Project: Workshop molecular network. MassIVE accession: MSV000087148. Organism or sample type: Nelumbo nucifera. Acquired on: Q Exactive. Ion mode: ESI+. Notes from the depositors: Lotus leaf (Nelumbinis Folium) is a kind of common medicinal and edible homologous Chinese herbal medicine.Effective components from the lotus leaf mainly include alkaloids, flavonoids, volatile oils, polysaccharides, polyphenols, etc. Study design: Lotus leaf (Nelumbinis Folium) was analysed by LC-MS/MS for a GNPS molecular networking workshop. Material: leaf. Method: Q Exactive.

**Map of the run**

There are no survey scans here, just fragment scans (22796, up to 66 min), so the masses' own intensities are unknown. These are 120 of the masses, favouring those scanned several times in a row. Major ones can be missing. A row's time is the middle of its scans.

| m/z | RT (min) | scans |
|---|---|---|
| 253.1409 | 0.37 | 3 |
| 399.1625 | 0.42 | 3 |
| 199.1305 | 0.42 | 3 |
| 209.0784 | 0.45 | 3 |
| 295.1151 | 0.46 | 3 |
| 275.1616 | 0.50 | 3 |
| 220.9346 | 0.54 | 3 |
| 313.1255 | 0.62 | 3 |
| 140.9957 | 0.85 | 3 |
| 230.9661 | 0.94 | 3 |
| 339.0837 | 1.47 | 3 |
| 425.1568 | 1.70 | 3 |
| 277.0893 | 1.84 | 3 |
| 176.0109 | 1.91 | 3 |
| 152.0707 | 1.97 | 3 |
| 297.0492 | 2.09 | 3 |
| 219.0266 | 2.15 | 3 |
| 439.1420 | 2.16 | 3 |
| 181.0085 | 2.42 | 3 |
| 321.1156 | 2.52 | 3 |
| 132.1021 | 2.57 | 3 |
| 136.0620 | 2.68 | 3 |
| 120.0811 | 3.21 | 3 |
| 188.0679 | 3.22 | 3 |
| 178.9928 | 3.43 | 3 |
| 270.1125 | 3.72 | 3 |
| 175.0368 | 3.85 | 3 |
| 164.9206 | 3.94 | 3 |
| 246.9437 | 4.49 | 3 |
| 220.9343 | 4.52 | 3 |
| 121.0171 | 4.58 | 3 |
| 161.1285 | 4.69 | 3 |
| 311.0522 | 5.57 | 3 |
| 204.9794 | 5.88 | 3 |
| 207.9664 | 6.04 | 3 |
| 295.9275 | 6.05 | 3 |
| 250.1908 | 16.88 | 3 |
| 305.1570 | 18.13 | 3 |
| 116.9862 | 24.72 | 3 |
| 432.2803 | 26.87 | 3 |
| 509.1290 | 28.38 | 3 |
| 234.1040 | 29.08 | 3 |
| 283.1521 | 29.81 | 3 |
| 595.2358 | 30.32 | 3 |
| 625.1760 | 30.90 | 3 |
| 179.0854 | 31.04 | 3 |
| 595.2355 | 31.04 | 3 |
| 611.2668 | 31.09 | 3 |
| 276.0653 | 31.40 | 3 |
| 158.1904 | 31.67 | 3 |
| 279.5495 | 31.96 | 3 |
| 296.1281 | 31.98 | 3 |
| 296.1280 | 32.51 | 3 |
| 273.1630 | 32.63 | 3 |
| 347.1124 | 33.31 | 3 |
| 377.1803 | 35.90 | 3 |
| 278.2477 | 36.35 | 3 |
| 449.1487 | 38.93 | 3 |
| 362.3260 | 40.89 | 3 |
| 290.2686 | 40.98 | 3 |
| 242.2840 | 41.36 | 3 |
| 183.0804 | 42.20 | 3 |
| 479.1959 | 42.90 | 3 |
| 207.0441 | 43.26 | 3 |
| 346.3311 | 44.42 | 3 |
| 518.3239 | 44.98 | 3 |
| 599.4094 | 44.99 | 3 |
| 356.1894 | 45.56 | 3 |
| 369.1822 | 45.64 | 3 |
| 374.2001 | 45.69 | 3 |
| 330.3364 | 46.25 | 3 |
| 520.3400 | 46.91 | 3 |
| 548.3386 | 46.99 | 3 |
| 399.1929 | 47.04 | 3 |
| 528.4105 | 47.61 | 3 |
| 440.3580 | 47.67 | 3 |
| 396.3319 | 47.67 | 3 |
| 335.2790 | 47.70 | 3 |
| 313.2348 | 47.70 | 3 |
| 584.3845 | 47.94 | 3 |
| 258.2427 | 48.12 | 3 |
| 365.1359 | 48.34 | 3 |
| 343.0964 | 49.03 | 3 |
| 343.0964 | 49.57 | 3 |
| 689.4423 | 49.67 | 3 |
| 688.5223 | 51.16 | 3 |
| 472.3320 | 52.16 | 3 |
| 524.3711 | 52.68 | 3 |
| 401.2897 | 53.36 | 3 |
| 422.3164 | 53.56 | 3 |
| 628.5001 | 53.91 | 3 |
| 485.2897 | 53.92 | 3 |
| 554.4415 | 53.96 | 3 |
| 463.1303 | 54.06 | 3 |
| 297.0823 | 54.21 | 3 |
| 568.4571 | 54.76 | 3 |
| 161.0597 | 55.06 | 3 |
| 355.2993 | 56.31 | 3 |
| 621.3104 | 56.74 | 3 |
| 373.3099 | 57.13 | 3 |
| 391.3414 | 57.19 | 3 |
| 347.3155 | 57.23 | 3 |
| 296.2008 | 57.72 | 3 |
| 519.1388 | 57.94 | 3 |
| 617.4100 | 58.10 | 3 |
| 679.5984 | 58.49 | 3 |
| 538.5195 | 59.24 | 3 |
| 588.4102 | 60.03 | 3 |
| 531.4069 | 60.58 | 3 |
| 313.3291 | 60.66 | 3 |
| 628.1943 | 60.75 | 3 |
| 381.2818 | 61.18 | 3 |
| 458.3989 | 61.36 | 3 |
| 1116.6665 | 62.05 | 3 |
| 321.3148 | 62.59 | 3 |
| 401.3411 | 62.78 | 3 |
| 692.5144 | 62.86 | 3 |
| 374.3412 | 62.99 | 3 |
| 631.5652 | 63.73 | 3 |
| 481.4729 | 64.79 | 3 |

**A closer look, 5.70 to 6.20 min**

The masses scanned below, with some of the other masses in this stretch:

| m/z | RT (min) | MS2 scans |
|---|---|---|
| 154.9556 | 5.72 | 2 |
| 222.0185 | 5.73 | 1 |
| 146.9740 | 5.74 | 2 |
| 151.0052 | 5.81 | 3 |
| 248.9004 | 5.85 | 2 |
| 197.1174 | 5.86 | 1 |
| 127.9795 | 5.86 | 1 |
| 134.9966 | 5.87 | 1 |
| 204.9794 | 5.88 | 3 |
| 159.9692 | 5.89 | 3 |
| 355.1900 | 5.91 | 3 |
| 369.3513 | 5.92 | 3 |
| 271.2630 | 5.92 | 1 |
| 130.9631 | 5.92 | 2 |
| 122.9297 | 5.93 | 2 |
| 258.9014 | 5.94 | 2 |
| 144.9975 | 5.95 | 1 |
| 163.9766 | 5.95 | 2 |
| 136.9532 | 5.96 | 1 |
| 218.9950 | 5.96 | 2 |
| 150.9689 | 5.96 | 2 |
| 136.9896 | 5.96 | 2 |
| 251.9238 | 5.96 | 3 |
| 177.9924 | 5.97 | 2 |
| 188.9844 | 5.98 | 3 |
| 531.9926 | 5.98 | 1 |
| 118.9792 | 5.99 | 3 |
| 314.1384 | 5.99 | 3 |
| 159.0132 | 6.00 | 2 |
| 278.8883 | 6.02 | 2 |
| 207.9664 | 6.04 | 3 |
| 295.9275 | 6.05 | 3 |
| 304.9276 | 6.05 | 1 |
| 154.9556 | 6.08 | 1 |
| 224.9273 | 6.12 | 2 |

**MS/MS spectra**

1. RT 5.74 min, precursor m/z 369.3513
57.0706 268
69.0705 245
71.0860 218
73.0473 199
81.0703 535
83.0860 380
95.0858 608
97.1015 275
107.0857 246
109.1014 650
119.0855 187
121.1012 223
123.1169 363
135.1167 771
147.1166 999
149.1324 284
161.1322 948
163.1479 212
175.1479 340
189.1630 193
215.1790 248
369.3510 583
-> Composition C27H45+; not identified further. Confidence 1.00. Likely class: Steroids and steroid derivatives.
Peaks: 57.0706 C4H9+; 69.0705 C5H9+; 71.0860 C5H11+; 81.0703 C6H9+; 83.0860 C6H11+; 95.0858 C7H11+; 97.1015 C7H13+; 107.0857 C8H11+; 109.1014 C8H13+; 119.0855 C9H11+; 121.1012 C9H13+; 123.1169 C9H15+; 135.1167 C10H15+; 147.1166 C11H15+; 149.1324 C11H17+; 161.1322 C12H17+; 163.1479 C12H19+; 175.1479 C13H19+; 189.1630 C14H21+; 215.1790 C16H23+; 369.3510 C27H45+ precursor

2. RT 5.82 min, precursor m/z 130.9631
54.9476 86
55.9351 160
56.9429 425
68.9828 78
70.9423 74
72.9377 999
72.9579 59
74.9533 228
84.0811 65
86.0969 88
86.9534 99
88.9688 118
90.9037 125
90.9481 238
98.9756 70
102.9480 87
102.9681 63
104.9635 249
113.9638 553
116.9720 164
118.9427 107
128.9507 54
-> Reads as inorganic or metal-containing ion. Confidence 0.80.

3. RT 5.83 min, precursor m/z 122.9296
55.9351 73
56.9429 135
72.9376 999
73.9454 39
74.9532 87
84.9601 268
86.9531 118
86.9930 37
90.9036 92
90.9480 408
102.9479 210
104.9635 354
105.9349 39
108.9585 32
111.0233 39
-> Reads as inorganic or metal-containing ion. Confidence 0.80.

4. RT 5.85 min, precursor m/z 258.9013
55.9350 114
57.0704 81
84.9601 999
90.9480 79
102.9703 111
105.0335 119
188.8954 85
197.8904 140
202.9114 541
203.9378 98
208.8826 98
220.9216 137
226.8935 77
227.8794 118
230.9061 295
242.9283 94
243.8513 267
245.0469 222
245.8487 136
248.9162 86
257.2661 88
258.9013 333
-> Reads as inorganic or metal-containing ion. Confidence 0.65.

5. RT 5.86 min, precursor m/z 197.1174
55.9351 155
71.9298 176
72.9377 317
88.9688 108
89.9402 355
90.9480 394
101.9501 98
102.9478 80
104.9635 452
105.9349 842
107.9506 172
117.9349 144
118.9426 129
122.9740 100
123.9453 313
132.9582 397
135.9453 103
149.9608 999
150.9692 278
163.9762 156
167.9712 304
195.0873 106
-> Best ion formula, uncertain: C11H17O3+. Some main peaks are unassigned, so the spectrum may be mixed.

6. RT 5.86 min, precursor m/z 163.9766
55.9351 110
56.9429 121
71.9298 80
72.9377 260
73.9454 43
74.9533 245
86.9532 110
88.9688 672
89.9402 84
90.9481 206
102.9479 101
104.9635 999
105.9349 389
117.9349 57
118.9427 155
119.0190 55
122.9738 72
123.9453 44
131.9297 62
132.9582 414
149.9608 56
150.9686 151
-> Reads as inorganic or metal-containing ion. Confidence 0.80.

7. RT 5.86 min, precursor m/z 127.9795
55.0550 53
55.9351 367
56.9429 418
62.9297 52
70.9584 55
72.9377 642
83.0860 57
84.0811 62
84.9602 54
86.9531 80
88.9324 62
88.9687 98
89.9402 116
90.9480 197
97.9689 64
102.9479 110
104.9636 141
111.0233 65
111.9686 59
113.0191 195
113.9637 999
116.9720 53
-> Reads as iron adduct ion (FeC3H6NO+). Confidence 0.97.

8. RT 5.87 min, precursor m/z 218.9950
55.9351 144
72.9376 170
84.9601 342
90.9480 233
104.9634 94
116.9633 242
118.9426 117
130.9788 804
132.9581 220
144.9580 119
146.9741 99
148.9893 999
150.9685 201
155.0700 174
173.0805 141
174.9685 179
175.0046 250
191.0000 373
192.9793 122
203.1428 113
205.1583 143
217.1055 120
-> Reads as iron adduct ion (FeC6H11O5+). Confidence 0.93.

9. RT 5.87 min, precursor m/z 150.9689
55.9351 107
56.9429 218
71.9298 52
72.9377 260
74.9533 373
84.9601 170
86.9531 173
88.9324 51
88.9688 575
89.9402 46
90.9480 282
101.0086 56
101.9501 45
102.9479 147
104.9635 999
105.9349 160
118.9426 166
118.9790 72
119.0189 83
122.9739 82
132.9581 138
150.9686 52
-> Reads as inorganic or metal-containing ion. Confidence 0.80.

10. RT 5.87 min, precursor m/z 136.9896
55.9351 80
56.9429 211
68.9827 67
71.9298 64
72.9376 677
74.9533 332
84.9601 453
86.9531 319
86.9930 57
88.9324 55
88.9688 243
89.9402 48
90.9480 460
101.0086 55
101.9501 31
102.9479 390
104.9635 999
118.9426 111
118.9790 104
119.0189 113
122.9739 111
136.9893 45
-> Reads as inorganic or metal-containing ion. Confidence 0.80.

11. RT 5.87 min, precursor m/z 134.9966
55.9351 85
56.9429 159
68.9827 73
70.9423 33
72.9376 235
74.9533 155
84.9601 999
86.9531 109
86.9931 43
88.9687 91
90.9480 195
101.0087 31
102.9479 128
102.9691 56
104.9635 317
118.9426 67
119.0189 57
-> Reads as inorganic or metal-containing ion. Confidence 0.80.

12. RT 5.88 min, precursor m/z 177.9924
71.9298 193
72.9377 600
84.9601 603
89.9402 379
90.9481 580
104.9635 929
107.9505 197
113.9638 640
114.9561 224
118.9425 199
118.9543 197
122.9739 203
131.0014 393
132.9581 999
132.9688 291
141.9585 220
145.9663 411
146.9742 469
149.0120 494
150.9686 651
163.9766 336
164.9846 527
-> Reads as inorganic or metal-containing ion. Confidence 0.80.

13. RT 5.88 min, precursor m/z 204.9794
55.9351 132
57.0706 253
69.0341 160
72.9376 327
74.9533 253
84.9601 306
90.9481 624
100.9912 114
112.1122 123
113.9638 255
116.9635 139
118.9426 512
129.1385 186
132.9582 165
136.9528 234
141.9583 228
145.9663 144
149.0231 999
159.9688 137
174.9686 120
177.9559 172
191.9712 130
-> Reads as inorganic or metal-containing ion. Confidence 0.80.

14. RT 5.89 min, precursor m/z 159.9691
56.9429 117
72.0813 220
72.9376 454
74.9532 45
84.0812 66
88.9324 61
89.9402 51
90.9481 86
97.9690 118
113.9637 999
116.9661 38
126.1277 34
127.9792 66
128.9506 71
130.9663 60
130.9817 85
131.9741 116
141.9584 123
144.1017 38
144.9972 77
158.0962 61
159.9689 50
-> Reads as inorganic or metal-containing ion. Confidence 0.80.

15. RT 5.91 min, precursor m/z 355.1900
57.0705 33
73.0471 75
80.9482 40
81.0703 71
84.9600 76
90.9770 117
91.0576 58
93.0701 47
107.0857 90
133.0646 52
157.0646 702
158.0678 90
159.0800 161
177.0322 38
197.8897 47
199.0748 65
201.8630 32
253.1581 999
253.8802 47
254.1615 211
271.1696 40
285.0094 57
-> Likely formula C22H26O4 ([M+H]+, ion C22H27O4+). Confidence 0.97. Likely class: Steroids and steroid derivatives.
Possible structures for C22H26O4 [M+H]+ (probability): CC(=O)Oc1ccc2c(c1)CCC1C2=CCC2(C)C(OC(C)=O)CCC12 (0.36); none of these (0.64)
Peaks: 81.0703 C6H9+; 93.0701 C7H9+; 107.0857 C8H11+; 133.0646 C9H9O+; 157.0646 C11H9O+; 159.0800 C11H11O+; 199.0748 C13H11O2+; 253.1581 C18H21O+

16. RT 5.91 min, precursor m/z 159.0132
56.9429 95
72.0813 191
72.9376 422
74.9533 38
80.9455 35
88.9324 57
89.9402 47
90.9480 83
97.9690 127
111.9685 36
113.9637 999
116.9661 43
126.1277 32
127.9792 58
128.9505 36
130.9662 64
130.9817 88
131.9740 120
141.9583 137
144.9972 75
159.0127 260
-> Reads as inorganic or metal-containing ion. Confidence 0.80.

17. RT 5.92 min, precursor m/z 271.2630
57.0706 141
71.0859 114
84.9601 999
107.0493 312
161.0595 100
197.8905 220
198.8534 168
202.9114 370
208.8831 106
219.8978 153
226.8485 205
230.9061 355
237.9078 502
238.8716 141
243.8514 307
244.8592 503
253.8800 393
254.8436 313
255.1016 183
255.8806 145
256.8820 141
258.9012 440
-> Best ion formula, uncertain: C17H35O2+. Some main peaks are unassigned, so the spectrum may be mixed.

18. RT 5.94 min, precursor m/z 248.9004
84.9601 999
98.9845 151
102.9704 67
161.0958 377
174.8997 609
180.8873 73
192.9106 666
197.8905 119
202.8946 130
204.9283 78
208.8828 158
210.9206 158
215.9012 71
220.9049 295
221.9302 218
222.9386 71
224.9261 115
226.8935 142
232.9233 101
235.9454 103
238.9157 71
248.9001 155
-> Reads as inorganic or metal-containing ion. Confidence 0.80.

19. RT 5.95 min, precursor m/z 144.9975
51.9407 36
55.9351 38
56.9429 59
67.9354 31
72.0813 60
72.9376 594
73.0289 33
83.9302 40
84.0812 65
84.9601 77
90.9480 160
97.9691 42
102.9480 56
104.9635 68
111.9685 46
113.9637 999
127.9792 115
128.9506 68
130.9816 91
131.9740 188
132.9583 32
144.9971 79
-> Reads as inorganic or metal-containing ion. Confidence 0.80.

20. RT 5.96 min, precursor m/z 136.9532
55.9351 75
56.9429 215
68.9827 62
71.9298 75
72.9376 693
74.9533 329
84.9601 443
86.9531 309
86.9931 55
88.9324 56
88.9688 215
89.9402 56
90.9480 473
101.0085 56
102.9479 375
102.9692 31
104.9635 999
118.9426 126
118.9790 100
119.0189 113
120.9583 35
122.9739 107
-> Reads as inorganic or metal-containing ion. Confidence 0.80.

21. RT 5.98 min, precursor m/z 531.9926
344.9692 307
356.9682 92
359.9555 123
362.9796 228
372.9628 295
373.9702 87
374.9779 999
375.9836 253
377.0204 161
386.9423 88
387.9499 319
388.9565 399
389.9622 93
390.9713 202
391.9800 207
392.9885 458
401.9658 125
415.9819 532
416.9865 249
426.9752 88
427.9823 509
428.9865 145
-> Reads as inorganic or metal-containing ion. Confidence 0.80.

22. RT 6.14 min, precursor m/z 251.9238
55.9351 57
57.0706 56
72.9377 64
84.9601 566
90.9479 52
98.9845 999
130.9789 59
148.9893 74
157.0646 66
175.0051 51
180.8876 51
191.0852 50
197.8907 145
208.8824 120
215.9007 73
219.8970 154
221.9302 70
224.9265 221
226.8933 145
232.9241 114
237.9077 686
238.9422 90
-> Reads as inorganic or metal-containing ion. Confidence 0.80.

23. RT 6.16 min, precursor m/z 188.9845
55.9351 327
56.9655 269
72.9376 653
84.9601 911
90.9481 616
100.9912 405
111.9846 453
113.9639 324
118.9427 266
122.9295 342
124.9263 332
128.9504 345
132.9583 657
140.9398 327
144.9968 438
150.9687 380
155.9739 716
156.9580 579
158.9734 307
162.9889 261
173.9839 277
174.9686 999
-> Reads as inorganic or metal-containing ion. Confidence 0.80.

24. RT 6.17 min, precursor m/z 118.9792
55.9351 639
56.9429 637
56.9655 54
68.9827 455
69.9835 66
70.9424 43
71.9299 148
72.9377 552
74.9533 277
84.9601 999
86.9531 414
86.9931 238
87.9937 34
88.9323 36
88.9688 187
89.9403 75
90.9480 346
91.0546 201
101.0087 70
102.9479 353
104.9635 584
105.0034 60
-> Reads as inorganic or metal-containing ion. Confidence 0.80.

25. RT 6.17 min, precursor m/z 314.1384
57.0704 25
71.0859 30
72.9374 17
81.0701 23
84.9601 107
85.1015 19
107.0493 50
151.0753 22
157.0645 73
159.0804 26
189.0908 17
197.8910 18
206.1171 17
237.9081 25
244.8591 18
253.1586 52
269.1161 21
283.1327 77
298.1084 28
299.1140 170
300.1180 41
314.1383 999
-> Best ion formula, uncertain: C18H20NO4+.

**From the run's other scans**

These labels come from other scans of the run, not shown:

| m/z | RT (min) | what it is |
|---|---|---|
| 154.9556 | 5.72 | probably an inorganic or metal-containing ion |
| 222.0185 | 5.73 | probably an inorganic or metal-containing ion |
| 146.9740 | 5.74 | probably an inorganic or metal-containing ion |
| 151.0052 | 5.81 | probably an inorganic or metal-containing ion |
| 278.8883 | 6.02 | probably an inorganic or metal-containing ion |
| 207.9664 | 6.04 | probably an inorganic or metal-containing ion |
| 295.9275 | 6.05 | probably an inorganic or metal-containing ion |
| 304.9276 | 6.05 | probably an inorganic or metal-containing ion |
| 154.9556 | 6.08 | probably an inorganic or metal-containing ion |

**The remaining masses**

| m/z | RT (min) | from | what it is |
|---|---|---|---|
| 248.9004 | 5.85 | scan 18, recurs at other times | probably an inorganic or metal-containing ion (perhaps background, or a peak's tail) |
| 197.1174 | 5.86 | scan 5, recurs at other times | tentatively C11H17O3+ (the spectrum may be mixed) (perhaps background, or a peak's tail) |
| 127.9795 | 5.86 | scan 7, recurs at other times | probably an iron adduct ion (perhaps background, or a peak's tail) |
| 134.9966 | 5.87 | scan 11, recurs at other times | probably an inorganic or metal-containing ion (perhaps background, or a peak's tail) |
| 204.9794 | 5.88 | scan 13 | probably an inorganic or metal-containing ion |
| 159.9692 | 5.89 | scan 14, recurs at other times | probably an inorganic or metal-containing ion (perhaps background, or a peak's tail) |
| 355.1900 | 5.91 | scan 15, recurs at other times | probably C22H26O4 [M+H]+ (perhaps background, or a peak's tail) |
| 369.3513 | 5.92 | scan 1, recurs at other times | C27H45+ (perhaps background, or a peak's tail) |
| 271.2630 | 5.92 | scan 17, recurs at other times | tentatively C17H35O2+ (the spectrum may be mixed) (perhaps background, or a peak's tail) |
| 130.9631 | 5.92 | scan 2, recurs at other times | probably an inorganic or metal-containing ion (perhaps background, or a peak's tail) |
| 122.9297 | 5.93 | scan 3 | probably an inorganic or metal-containing ion |
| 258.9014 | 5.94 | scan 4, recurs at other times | probably an inorganic or metal-containing ion (perhaps background, or a peak's tail) |
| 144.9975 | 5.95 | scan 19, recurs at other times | probably an inorganic or metal-containing ion (perhaps background, or a peak's tail) |
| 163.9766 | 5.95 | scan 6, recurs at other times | probably an inorganic or metal-containing ion (perhaps background, or a peak's tail) |
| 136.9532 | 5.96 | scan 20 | probably an inorganic or metal-containing ion |
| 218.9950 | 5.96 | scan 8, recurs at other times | probably an iron adduct ion (perhaps background, or a peak's tail) |
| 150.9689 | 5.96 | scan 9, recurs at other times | probably an inorganic or metal-containing ion (perhaps background, or a peak's tail) |
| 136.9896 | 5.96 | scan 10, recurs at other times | probably an inorganic or metal-containing ion (perhaps background, or a peak's tail) |
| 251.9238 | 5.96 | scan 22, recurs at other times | probably an inorganic or metal-containing ion (perhaps background, or a peak's tail) |
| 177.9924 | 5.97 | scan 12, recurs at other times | probably an inorganic or metal-containing ion (perhaps background, or a peak's tail) |
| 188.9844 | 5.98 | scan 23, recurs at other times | probably an inorganic or metal-containing ion (perhaps background, or a peak's tail) |
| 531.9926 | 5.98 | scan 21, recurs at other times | probably an inorganic or metal-containing ion (perhaps background, or a peak's tail) |
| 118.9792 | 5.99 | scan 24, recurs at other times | probably an inorganic or metal-containing ion (perhaps background, or a peak's tail) |
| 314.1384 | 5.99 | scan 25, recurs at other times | tentatively C18H20NO4+ (perhaps background, or a peak's tail) |
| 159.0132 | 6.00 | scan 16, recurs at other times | probably an inorganic or metal-containing ion (perhaps background, or a peak's tail) |
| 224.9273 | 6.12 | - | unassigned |